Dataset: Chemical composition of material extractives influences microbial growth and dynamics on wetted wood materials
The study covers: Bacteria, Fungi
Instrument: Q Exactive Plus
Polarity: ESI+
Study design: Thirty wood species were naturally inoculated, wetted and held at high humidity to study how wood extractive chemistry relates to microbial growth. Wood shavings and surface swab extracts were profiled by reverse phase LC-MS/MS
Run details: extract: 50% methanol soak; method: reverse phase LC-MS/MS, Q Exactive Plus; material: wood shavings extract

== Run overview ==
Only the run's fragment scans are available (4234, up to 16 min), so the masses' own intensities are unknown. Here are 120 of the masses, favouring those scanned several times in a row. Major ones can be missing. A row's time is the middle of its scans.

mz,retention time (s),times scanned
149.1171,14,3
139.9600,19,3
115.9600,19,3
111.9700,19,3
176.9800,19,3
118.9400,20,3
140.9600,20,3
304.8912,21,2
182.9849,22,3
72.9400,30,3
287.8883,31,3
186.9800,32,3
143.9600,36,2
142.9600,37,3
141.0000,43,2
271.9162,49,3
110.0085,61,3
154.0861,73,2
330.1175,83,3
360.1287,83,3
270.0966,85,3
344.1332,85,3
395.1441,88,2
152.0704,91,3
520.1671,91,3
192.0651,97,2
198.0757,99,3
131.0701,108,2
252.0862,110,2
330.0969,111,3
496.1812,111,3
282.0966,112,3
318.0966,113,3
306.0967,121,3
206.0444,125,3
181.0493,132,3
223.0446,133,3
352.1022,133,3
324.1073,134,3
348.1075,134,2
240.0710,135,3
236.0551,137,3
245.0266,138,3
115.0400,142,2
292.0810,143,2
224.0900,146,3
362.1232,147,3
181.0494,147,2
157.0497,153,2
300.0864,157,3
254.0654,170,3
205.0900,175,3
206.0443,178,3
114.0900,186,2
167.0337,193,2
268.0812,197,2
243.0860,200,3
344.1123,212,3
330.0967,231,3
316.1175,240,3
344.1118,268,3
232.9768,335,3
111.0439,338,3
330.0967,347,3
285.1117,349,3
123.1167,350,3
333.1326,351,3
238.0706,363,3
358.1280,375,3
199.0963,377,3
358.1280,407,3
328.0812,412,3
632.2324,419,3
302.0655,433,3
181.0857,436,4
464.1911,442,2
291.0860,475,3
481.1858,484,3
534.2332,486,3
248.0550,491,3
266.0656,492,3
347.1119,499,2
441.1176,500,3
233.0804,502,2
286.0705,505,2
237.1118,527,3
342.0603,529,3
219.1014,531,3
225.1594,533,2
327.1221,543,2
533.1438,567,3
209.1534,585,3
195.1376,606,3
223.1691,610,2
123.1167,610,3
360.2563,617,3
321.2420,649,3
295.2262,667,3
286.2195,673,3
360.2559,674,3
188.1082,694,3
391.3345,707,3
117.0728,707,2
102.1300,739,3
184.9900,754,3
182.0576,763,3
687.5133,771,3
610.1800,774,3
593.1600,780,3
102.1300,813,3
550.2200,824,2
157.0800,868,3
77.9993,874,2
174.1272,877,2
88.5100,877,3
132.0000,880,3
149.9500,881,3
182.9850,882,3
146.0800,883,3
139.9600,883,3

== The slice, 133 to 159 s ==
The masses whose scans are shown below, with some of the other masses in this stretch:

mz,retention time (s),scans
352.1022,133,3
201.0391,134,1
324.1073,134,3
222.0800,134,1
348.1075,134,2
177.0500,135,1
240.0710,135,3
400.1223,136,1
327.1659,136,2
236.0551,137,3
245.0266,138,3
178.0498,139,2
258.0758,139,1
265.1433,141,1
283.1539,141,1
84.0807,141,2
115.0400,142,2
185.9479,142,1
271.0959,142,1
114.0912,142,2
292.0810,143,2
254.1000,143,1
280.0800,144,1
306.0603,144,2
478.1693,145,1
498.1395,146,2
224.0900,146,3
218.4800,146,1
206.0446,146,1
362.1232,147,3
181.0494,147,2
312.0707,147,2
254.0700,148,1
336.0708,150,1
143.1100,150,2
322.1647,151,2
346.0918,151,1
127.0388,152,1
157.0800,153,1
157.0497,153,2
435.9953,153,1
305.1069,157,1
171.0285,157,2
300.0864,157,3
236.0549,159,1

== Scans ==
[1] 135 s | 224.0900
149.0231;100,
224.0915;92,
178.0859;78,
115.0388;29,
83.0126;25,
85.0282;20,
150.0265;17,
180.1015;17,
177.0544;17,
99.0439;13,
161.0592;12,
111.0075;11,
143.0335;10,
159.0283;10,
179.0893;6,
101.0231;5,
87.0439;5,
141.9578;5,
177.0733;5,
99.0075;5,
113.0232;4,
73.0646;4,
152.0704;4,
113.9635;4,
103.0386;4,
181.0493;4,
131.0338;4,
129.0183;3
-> C11H14NO4+; most likely C11H13NO4 as [M+H]+. No structure assigned.

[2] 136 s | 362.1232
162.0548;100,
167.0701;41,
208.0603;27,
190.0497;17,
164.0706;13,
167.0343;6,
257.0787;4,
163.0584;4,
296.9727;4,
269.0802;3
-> Assigned product ions: 208.0603 C10H10NO4+, 167.0701 C9H11O3+, 162.0548 C9H8NO2+. C18H20NO7+; most likely C18H19NO7 as [M+H]+. No structure assigned. Likely class: Tetrahydroisoquinolines.
Ranked candidates for C18H19NO7 [M+H]+:
- COc1cc(C2NC(C(=O)O)Cc3cc(O)c(O)cc32)cc(OC)c1O (in silico), p=16%
- not listed, p=84%

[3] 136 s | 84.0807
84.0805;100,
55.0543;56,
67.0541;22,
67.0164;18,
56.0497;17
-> Assigned product ions: 67.0541 C5H7+, 55.0543 C4H7+. Composition C5H10N+; not identified further.

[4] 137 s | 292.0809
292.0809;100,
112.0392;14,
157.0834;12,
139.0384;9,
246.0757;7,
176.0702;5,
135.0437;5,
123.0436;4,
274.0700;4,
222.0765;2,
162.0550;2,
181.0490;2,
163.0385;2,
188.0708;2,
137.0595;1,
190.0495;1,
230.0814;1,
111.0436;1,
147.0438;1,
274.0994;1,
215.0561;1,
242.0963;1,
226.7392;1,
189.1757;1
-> Mass differences fit H2O to 274.0700, CH2O2 to 246.0757, C5H7NO3 to 163.0385. Peaks explained: 246.0757 C13H12NO4+, 176.0702 C10H10NO2+, 139.0384 C7H7O3+, 135.0437 C8H7O2+, 123.0436 C7H7O2+, 112.0392 C5H6NO2+. C14H14NO6+; most likely C14H13NO6 as [M+H]+. No structure assigned.

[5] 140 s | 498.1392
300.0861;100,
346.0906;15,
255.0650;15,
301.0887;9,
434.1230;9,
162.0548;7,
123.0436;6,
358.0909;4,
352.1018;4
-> Candidate ion formulas, none certain: C25H24NO10+, score 0.55. Under C25H24NO10+: peaks explained: 346.0906 C17H16NO7+, 300.0861 C16H14NO5+.

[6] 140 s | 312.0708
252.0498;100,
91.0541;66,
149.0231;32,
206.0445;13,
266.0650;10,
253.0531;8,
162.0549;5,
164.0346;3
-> Assigned ions: 252.0498 C11H10NO6+, 206.0445 C10H8NO4+, 149.0231 C8H5O3+, 91.0541 C7H7+. C13H14NO8+; most likely C13H13NO8 as [M+H]+. No structure assigned.

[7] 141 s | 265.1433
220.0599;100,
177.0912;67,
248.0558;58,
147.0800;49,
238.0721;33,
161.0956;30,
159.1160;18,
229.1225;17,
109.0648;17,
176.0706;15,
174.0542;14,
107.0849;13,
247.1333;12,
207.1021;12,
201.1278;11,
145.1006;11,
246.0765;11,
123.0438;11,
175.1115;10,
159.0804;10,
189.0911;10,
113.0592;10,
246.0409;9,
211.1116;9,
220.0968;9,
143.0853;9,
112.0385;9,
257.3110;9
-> Mass differences fit H2O to 247.1333, 2 H2O to 229.1225, CH2O2 + H2O to 201.1278. C15H21O4+; most likely C15H20O4 as [M+H]+. No structure assigned.

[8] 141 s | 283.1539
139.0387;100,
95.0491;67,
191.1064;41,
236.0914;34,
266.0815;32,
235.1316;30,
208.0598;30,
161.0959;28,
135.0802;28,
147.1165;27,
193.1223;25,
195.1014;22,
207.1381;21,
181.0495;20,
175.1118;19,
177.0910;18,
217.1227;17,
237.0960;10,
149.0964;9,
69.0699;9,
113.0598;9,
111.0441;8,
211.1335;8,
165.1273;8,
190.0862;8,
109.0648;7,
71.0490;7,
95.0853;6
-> C15H23O5+; most likely C15H22O5 as [M+H]+. No structure assigned.

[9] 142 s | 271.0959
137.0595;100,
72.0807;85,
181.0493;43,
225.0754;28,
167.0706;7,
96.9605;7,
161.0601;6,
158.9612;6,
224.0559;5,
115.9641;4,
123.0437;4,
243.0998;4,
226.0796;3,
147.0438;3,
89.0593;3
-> Ion formula probably C16H15O4+.

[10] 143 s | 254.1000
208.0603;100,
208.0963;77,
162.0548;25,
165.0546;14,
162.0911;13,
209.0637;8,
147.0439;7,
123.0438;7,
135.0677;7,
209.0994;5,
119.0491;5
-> C12H16NO5+; most likely C12H15NO5 as [M+H]+. No structure assigned.

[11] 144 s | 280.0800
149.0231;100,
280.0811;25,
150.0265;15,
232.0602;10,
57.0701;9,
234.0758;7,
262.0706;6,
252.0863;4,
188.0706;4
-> By mass alone: 57.0701 C4H9+. Candidate ion formulas, none certain: C13H14NO6+, score 0.88. If right, neutral C13H13NO6, [M+H]+.

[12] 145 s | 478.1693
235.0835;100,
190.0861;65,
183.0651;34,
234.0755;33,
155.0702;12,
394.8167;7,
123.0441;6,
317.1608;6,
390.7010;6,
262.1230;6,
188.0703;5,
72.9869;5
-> Candidate ion formulas, none certain: C23H28NO10+, score 0.64. Under C23H28NO10+: peaks explained: 234.0755 C12H12NO4+, 190.0861 C11H12NO2+, 183.0651 C9H11O4+.

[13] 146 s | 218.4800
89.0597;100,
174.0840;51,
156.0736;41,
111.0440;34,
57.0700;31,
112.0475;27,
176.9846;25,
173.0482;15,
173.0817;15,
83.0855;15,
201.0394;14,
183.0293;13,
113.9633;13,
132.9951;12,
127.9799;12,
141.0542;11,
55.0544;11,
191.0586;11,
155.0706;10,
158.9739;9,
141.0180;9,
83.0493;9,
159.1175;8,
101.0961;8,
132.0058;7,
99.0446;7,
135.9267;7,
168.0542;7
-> Not annotated.

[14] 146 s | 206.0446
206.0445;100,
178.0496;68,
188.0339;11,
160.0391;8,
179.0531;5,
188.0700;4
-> Mass differences fit H2O to 188.0339, CO to 178.0496, CH2O2 to 160.0391. Assigned ions: 188.0339 C10H6NO3+, 178.0496 C9H8NO3+, 160.0391 C9H6NO2+. Tentatively xanthurenic acid, O=C(O)c1cc(O)c2cccc(O)c2n1 (C10H7NO4, [M+H]+). Likely class: Quinolines and derivatives.
Ranked candidates for C10H7NO4 [M+H]+:
- xanthurenic acid, O=C(O)c1cc(O)c2cccc(O)c2n1, p=53%
- not listed, p=47%

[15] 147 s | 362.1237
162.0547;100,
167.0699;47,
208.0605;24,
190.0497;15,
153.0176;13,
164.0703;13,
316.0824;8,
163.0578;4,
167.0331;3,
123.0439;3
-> C18H20NO7+; most likely C18H19NO7 as [M+H]+. No structure assigned. Likely class: Tetrahydroisoquinolines.
Ranked candidates for C18H19NO7 [M+H]+:
- COc1cc(C2NC(C(=O)O)Cc3cc(O)c(O)cc32)cc(OC)c1O (in silico), p=16%
- not listed, p=84%

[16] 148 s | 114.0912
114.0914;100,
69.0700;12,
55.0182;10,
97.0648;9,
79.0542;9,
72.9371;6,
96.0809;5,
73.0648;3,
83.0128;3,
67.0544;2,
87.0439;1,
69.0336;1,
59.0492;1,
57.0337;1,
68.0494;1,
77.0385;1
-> Assigned product ions: 97.0648 C6H9O+, 69.0700 C5H9+, 55.0182 C3H3O+. Composition C6H12NO+; not identified further.

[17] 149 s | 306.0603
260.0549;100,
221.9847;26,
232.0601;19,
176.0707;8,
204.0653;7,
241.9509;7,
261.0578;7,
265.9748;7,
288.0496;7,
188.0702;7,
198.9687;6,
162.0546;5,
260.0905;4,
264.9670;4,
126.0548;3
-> Ion formula probably C14H12NO7+.

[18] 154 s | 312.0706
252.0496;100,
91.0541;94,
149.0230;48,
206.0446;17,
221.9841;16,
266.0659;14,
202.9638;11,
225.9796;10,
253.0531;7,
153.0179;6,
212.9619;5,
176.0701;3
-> C13H14NO8+; most likely C13H13NO8 as [M+H]+. No structure assigned. Likely class: Carboxylic acids and derivatives.

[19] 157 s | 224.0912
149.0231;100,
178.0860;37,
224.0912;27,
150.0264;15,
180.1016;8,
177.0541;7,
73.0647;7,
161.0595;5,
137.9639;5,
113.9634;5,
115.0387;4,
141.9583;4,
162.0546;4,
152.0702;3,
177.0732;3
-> Mass differences fit CH2O2 to 178.0860. C11H14NO4+; most likely C11H13NO4 as [M+H]+. No structure assigned.

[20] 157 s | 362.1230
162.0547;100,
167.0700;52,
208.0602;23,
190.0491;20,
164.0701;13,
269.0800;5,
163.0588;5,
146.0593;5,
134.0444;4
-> Fragment formulas: 208.0602 C10H10NO4+, 190.0491 C10H8NO3+, 167.0700 C9H11O3+, 162.0547 C9H8NO2+. C18H20NO7+; most likely C18H19NO7 as [M+H]+. No structure assigned. Likely class: Tetrahydroisoquinolines.
Ranked candidates for C18H19NO7 [M+H]+:
- COc1cc(C2NC(C(=O)O)Cc3cc(O)c(O)cc32)cc(OC)c1O (in silico), p=16%
- not listed, p=84%

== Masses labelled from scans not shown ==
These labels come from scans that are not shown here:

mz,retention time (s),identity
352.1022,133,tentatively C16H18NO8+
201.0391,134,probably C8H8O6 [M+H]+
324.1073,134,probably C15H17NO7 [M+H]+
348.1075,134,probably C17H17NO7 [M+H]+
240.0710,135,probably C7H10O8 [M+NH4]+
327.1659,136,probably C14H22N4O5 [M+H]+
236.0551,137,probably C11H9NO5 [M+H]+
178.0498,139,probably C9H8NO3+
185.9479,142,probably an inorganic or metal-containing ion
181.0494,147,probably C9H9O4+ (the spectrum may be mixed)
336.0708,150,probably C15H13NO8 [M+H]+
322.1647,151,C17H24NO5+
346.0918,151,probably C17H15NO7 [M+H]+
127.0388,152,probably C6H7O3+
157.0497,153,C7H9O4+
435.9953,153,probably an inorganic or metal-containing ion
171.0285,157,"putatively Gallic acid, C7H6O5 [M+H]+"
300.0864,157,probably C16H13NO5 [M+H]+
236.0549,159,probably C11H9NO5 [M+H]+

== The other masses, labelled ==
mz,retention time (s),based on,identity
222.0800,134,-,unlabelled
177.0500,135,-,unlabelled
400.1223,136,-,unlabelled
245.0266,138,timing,probably [M+Na]+ of the molecule that gives 240.0710 (C7H10O8)
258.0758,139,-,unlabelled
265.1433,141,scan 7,probably C15H20O4 [M+H]+
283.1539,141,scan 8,probably C15H22O5 [M+H]+
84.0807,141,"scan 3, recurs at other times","C5H10N+ (perhaps background, or a peak's tail)"
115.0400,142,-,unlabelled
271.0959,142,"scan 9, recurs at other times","tentatively C16H15O4+ (perhaps background, or a peak's tail)"
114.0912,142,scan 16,C6H12NO+
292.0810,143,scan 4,probably C14H13NO6 [M+H]+
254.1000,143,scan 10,probably C12H15NO5 [M+H]+
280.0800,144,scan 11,unlabelled
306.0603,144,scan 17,tentatively C14H12NO7+
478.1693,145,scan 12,unlabelled
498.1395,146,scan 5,unlabelled
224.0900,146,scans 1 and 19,probably C11H13NO4 [M+H]+
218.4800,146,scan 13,unlabelled
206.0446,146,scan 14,"tentatively xanthurenic acid, C10H7NO4 [M+H]+"
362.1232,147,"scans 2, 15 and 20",probably C18H19NO7 [M+H]+
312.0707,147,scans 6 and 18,probably C13H13NO8 [M+H]+
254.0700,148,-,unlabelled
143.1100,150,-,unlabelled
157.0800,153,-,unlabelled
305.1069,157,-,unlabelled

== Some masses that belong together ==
- At 135 s, 2 masses probably come from one molecule, C7H10O8: 240.0710 [M+NH4]+ and 245.0266 [M+Na]+.